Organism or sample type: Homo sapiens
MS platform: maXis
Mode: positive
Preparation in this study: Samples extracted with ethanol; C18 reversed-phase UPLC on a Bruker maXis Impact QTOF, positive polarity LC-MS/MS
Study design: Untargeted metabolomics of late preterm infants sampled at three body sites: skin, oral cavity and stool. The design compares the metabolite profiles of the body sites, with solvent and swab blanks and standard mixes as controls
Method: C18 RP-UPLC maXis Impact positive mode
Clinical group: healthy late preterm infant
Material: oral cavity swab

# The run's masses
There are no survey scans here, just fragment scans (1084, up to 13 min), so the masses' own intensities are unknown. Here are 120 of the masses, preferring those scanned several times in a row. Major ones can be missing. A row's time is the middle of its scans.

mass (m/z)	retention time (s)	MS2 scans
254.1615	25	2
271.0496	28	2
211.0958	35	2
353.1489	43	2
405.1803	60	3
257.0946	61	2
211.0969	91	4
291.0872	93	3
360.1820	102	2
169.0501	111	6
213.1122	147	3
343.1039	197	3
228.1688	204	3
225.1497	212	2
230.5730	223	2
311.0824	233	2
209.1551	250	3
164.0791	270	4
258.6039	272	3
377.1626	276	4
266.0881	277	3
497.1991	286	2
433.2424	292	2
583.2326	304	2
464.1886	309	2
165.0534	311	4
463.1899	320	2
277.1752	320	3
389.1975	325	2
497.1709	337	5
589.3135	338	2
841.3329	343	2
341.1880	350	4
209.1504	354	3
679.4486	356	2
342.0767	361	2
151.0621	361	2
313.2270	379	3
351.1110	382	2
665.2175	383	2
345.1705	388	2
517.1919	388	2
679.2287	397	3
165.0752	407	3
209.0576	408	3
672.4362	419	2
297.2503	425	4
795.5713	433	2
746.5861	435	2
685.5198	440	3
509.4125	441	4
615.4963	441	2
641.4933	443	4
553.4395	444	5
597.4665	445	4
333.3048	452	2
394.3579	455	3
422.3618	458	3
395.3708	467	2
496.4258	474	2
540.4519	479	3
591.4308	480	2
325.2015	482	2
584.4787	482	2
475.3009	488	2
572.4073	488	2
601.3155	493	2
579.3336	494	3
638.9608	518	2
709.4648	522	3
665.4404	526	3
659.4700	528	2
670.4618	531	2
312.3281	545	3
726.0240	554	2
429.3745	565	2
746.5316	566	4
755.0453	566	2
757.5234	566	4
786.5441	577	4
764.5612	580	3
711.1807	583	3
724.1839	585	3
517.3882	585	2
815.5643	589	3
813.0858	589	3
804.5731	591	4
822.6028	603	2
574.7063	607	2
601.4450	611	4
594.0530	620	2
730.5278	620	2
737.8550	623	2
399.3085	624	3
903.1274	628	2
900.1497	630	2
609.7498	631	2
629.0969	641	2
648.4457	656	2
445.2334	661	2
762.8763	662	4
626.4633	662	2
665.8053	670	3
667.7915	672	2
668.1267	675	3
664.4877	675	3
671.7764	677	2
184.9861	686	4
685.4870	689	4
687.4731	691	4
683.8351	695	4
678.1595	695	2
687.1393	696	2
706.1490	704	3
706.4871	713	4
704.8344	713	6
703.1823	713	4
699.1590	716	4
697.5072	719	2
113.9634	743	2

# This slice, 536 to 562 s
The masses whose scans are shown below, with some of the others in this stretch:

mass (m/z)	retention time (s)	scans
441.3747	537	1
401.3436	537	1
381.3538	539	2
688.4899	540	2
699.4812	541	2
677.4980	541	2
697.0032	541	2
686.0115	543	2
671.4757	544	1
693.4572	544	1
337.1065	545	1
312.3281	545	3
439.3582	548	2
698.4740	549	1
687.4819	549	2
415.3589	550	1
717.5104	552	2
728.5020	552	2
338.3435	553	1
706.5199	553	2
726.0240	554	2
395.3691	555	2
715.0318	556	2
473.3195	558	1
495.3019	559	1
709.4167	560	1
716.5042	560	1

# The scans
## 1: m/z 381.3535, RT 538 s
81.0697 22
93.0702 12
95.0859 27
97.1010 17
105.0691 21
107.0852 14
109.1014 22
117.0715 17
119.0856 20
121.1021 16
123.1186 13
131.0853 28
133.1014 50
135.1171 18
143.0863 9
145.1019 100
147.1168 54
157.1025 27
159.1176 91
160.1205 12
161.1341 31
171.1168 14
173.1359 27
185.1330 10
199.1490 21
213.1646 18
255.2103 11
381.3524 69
Composition C28H45+; not identified further. Likely class: Steroids and steroid derivatives.
Annotated peaks:
- 81.0697 C6H9+
- 93.0702 C7H9+
- 95.0859 C7H11+
- 97.1010 C7H13+
- 105.0691 C8H9+
- 107.0852 C8H11+
- 109.1014 C8H13+
- 119.0856 C9H11+
- 121.1021 C9H13+
- 131.0853 C10H11+
- 133.1014 C10H13+
- 135.1171 C10H15+
- 143.0863 C11H11+
- 145.1019 C11H13+
- 147.1168 C11H15+
- 159.1176 C12H15+
- 171.1168 C13H15+
- 185.1330 C14H17+
- 199.1490 C15H19+
- 213.1646 C16H21+
- 255.2103 C19H27+
- 381.3524 precursor

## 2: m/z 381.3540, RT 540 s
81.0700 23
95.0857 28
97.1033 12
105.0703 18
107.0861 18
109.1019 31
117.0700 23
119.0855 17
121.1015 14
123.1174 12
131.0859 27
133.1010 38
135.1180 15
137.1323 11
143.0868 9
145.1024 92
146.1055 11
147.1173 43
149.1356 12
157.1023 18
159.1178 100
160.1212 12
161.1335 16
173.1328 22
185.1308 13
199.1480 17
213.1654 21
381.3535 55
Composition C28H45+; not identified further. Likely class: Steroids and steroid derivatives.
Annotated peaks:
- 81.0700 C6H9+
- 95.0857 C7H11+
- 105.0703 C8H9+
- 107.0861 C8H11+
- 109.1019 C8H13+
- 117.0700 C9H9+
- 119.0855 C9H11+
- 121.1015 C9H13+
- 123.1174 C9H15+
- 131.0859 C10H11+
- 133.1010 C10H13+
- 137.1323 C10H17+
- 147.1173 C11H15+
- 157.1023 C12H13+
- 159.1178 C12H15+
- 161.1335 C12H17+
- 173.1328 C13H17+
- 199.1480 C15H19+
- 381.3535 precursor

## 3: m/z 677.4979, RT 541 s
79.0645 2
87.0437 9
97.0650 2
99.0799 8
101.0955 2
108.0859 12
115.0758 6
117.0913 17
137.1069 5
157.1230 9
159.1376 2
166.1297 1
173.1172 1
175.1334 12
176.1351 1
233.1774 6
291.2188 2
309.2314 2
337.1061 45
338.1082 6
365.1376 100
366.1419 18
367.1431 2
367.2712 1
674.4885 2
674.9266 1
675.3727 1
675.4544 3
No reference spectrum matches. Formula: undetermined. By mass alone: 157.1230 C9H17O2+, 137.1069 C8H13N2+, 117.0913 C6H13O2+, 115.0758 C6H11O2+, 87.0437 C4H7O2+.

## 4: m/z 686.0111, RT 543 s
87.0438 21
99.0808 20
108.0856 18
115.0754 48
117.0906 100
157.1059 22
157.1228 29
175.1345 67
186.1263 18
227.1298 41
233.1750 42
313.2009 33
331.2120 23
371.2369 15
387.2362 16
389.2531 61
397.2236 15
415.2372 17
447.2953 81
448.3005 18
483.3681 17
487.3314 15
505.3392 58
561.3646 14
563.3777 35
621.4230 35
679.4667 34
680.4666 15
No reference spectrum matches. Formula: undetermined. By mass alone: 157.1228 C9H17O2+, 99.0808 C6H11O+, 87.0438 C4H7O2+.

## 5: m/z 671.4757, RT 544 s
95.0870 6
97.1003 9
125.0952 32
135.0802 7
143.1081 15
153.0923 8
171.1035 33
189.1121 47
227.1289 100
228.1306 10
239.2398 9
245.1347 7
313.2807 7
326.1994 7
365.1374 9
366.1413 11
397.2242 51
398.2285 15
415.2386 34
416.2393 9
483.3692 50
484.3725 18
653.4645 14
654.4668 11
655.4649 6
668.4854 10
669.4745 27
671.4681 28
Best ion formula, uncertain: C37H67O10+.
Annotated peaks:
- 97.1003 C7H13+
- 135.0802 C9H11O+
- 189.1121 C9H17O4+
- 227.1289 C12H19O4+
- 397.2242 C21H33O7+
- 483.3692 C28H51O6+
- 653.4645 C37H65O9+
- 671.4681 precursor

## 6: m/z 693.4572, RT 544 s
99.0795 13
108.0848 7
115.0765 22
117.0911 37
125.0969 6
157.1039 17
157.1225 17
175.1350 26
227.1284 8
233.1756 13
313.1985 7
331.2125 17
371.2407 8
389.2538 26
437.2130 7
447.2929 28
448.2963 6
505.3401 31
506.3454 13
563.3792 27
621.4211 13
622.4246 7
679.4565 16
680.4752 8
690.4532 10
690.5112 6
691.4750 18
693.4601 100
Best ion formula, uncertain: C37H66NaO10+.
Annotated peaks:
- 115.0765 C6H11O2+
- 117.0911 C6H13O2+
- 125.0969 C8H13O+
- 157.1225 C9H17O2+
- 227.1284 C12H19O4+
- 233.1756 C12H25O4+
- 313.1985 C15H30NaO5+
- 331.2125 C17H31O6+
- 371.2407 C18H36NaO6+
- 389.2538 C20H37O7+
- 437.2130 C21H34NaO8+
- 447.2929 C21H44NaO8+
- 505.3401 C26H49O9+
- 693.4601 precursor

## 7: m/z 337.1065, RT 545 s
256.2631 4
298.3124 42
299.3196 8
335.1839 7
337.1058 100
Best ion formula, uncertain: C18H18NaO5+. A better scan would help confirm this.

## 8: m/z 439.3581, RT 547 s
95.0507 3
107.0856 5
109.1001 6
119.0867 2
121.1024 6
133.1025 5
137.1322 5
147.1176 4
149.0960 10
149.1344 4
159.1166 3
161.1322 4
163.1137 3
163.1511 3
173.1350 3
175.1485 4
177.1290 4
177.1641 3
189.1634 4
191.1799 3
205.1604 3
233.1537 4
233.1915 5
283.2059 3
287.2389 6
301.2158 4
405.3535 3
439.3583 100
C30H47O2+; most likely C30H46O2 as [M+H]+. No structure assigned.
Annotated peaks:
- 107.0856 C8H11+
- 119.0867 C9H11+
- 137.1322 C10H17+
- 147.1176 C11H15+
- 149.0960 C10H13O+
- 159.1166 C12H15+
- 161.1322 C12H17+
- 175.1485 C13H19+
- 177.1641 C13H21+
- 189.1634 C14H21+
- 191.1799 C14H23+
- 233.1537 C15H21O2+
- 233.1915 C16H25O+
- 283.2059 C20H27O+
- 287.2389 C20H31O+
- 301.2158 C20H29O2+
- 439.3583 precursor

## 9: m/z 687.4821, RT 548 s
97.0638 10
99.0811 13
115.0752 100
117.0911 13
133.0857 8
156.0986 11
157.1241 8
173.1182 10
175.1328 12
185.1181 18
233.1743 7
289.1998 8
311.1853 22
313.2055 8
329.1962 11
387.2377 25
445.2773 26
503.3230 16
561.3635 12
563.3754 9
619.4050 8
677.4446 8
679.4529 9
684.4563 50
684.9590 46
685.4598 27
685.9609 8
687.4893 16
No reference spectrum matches. Formula: undetermined. By mass alone: 173.1182 C9H17O3+, 99.0811 C6H11O+.

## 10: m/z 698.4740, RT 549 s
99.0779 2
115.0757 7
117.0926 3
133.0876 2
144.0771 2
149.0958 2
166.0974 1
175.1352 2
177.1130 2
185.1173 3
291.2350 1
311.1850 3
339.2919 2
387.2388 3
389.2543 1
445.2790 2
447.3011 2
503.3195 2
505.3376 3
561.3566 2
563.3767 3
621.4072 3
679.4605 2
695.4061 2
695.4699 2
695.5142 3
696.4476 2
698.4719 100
Best ion formula, uncertain: C38H69NO8P+. A better scan would help confirm this.

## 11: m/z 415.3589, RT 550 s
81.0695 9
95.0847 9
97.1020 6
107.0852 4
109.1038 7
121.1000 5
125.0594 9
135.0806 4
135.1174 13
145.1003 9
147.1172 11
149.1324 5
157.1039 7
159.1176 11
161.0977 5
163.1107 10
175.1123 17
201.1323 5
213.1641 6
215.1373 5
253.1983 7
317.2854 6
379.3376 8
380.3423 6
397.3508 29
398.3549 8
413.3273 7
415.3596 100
C28H47O2+; most likely C28H46O2 as [M+H]+. No structure assigned.
Annotated peaks:
- 81.0695 C6H9+
- 95.0847 C7H11+
- 97.1020 C7H13+
- 107.0852 C8H11+
- 125.0594 C7H9O2+
- 135.0806 C9H11O+
- 135.1174 C10H15+
- 147.1172 C11H15+
- 149.1324 C11H17+
- 159.1176 C12H15+
- 175.1123 C12H15O+
- 213.1641 C16H21+
- 317.2854 C22H37O+
- 379.3376 C28H43+
- 380.3423 C28H44+•
- 415.3596 precursor
Chance of each structure for C28H46O2 [M+H]+:
- 17% CC(C)C(C)CCC(C)C1CCC2C3C(C=O)=C4CC(O)CCC4(C)C3CCC12C
- 12% 7-Ketocampesterol, CC(C)C(C)CCC(C)C1CCC2C3C(=O)C=C4CC(O)CCC4(C)C3CCC12C
- 3% CCC(CCCC1CCC2C3C(=O)C=C4CC(O)CCC4(C)C3CCC12C)C(C)C
- 68% none of these

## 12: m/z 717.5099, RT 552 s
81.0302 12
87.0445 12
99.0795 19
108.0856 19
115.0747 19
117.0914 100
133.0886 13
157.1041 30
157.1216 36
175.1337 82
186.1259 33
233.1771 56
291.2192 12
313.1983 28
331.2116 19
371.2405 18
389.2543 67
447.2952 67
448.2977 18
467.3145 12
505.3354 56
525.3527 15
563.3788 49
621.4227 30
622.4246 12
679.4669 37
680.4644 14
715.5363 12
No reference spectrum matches. Formula: undetermined. By mass alone: 117.0914 C6H13O2+, 87.0445 C4H7O2+.

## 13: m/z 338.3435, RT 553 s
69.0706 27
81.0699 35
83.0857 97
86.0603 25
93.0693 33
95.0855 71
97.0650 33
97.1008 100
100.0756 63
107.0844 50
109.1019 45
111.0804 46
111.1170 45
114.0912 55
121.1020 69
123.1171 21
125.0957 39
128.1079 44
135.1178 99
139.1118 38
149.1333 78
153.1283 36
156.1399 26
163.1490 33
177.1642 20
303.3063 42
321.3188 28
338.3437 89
C22H44NO+; most likely C22H43NO as [M+H]+. No structure assigned.
Annotated peaks:
- 69.0706 C5H9+
- 81.0699 C6H9+
- 83.0857 C6H11+
- 86.0603 C4H8NO+
- 93.0693 C7H9+
- 95.0855 C7H11+
- 97.0650 C6H9O+
- 97.1008 C7H13+
- 100.0756 C5H10NO+
- 109.1019 C8H13+
- 111.0804 C7H11O+
- 111.1170 C8H15+
- 114.0912 C6H12NO+
- 121.1020 C9H13+
- 123.1171 C9H15+
- 125.0957 C8H13O+
- 128.1079 C7H14NO+
- 135.1178 C10H15+
- 139.1118 C9H15O+
- 149.1333 C11H17+
- 153.1283 C10H17O+
- 163.1490 C12H19+
- 177.1642 C13H21+
- 303.3063 C22H39+
- 338.3437 precursor

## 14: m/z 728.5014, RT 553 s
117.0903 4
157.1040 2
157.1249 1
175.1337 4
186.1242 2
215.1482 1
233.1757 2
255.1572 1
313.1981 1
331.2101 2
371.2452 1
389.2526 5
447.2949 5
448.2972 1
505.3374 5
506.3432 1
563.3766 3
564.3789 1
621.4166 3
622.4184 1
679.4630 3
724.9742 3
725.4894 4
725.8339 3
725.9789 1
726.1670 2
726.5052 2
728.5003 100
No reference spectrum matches. Formula: undetermined.

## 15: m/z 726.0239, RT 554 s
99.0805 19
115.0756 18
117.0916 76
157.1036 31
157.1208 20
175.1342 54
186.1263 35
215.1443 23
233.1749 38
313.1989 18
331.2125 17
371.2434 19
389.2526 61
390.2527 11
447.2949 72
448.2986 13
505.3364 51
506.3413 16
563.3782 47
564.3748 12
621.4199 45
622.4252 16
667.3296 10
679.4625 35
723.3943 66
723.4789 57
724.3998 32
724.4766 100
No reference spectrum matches. Formula: undetermined. By mass alone: 117.0916 C6H13O2+, 115.0756 C6H11O2+.

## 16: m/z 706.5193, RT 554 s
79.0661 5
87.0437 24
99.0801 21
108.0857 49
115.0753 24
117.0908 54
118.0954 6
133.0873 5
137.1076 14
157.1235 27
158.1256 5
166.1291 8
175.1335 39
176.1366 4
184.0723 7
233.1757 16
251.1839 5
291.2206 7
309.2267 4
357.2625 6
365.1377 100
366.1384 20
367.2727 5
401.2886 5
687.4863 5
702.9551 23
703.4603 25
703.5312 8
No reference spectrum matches. Formula: undetermined. By mass alone: 137.1076 C8H13N2+, 87.0437 C4H7O2+.

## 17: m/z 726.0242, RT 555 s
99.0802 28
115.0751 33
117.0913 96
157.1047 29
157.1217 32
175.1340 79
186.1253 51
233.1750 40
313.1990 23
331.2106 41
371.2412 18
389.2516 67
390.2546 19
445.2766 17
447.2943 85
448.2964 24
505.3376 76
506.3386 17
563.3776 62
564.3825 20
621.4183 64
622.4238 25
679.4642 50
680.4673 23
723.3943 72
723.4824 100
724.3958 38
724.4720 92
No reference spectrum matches. Formula: undetermined. By mass alone: 117.0913 C6H13O2+.

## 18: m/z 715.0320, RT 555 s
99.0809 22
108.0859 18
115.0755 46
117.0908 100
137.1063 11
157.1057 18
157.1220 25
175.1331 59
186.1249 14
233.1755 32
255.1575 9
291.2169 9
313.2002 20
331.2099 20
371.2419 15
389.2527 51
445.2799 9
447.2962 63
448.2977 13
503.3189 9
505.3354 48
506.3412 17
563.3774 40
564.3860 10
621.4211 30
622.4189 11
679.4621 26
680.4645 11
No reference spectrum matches. Formula: undetermined. By mass alone: 99.0809 C6H11O+.

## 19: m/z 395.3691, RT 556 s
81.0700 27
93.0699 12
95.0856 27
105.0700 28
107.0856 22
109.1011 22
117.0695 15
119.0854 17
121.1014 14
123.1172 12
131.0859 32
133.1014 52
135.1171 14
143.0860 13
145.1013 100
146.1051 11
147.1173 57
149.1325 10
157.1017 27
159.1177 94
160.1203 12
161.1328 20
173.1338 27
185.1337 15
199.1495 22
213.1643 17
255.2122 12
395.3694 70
Best ion formula, uncertain: C29H47+. Likely class: Steroids and steroid derivatives.
Annotated peaks:
- 81.0700 C6H9+
- 93.0699 C7H9+
- 95.0856 C7H11+
- 105.0700 C8H9+
- 107.0856 C8H11+
- 109.1011 C8H13+
- 117.0695 C9H9+
- 119.0854 C9H11+
- 121.1014 C9H13+
- 123.1172 C9H15+
- 131.0859 C10H11+
- 133.1014 C10H13+
- 135.1171 C10H15+
- 143.0860 C11H11+
- 145.1013 C11H13+
- 147.1173 C11H15+
- 149.1325 C11H17+
- 157.1017 C12H13+
- 159.1177 C12H15+
- 161.1328 C12H17+
- 185.1337 C14H17+
- 199.1495 C15H19+
- 213.1643 C16H21+
- 255.2122 C19H27+
- 395.3694 precursor
Chance of each structure:
- 19% Ikshusterol, CCC(CCC(C)C1CCC2C3C(O)C=C4CC(O)CCC4(C)C3CCC12C)C(C)C as [M+H-2H2O]+
- 4% Stigmast-4-ene-3,6-diol, CCC(CCC(C)C1CCC2C3CC(O)C4=CC(O)CCC4(C)C3CCC12C)C(C)C as [M+H-2H2O]+
- 4% CCC(CCC(C)C1CCC2C3C=CC4=CC=CCC4(C)C3CCC12C)C(C)C as [M+H]+
- 73% none of these

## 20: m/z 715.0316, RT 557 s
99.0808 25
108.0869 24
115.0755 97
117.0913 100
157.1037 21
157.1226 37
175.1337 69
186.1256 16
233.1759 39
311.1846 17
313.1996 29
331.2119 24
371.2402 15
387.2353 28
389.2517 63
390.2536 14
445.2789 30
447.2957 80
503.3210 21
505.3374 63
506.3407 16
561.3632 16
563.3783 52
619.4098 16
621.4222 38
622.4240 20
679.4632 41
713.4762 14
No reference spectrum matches. Formula: undetermined. By mass alone: 157.1226 C9H17O2+, 117.0913 C6H13O2+, 99.0808 C6H11O+.

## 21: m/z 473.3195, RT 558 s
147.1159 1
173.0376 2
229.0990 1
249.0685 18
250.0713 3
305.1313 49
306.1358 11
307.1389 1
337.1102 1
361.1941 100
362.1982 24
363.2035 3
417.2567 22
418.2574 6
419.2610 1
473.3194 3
C29H46O3P+; most likely C29H45O3P as [M+H]+. No structure assigned. Likely class: Benzene and substituted derivatives.
Annotated peaks:
- 249.0685 C13H14O3P+
- 305.1313 C17H22O3P+
- 361.1941 C21H30O3P+
- 417.2567 C25H38O3P+
- 473.3194 precursor
Chance of each structure for C29H45O3P [M+H]+:
- 25% CC(C)(C)c1ccc(OP(C)(=O)Oc2ccc(C(C)(C)C)cc2C(C)(C)C)c(C(C)(C)C)c1
- 14% bis(2,4-ditert-butylphenyl) methyl phosphite, COP(Oc1ccc(C(C)(C)C)cc1C(C)(C)C)Oc1ccc(C(C)(C)C)cc1C(C)(C)C
- 11% Cc1cc(C(C)(C)C)c(OP(O)Oc2ccc(C(C)(C)C)cc2C(C)(C)C)c(C(C)(C)C)c1
- 50% none of these

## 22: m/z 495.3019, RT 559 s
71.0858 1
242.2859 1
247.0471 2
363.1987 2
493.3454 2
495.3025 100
Comes out with scan 21, and together they fit one molecule, C29H45O3P, as [M+H]+ there and [M+Na]+ here. So this ion is probably C29H45NaO3P+.

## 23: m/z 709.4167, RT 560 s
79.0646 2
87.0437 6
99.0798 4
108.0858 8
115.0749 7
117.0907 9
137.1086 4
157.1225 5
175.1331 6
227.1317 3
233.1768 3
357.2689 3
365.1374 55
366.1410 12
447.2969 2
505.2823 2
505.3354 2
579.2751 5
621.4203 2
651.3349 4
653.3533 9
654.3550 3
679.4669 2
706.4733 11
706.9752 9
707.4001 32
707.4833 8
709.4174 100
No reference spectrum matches. Formula: undetermined. Mass differences fit C4H8 to 653.3533. By mass alone: 87.0437 C4H7O2+.

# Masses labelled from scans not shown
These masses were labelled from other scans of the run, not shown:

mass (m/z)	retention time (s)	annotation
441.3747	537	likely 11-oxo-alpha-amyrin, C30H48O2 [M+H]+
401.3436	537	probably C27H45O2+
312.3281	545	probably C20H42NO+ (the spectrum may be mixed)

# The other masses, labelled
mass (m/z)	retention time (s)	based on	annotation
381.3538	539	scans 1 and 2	C28H45+
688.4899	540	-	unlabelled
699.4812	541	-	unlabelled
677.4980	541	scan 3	unlabelled
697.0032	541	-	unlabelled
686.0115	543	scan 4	unlabelled
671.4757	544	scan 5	tentatively C37H67O10+
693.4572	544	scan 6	tentatively C37H66NaO10+
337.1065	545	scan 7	tentatively C18H18NaO5+
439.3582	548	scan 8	probably C30H46O2 [M+H]+
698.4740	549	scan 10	tentatively C38H69NO8P+
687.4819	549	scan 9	unlabelled
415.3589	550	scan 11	probably C28H46O2 [M+H]+
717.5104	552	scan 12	unlabelled
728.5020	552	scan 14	unlabelled
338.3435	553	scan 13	probably C22H43NO [M+H]+
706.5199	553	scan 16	unlabelled
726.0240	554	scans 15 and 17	unlabelled
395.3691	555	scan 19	tentatively C29H47+
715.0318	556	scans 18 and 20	unlabelled
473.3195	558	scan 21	probably C29H45O3P [M+H]+
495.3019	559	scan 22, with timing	probably [M+Na]+ of the molecule that gives 473.3195 (C29H45O3P)
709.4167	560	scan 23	unlabelled
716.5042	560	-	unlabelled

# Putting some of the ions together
- At 558 s, 2 masses probably come from one molecule, C29H45O3P: 473.3195 [M+H]+ and 495.3019 [M+Na]+.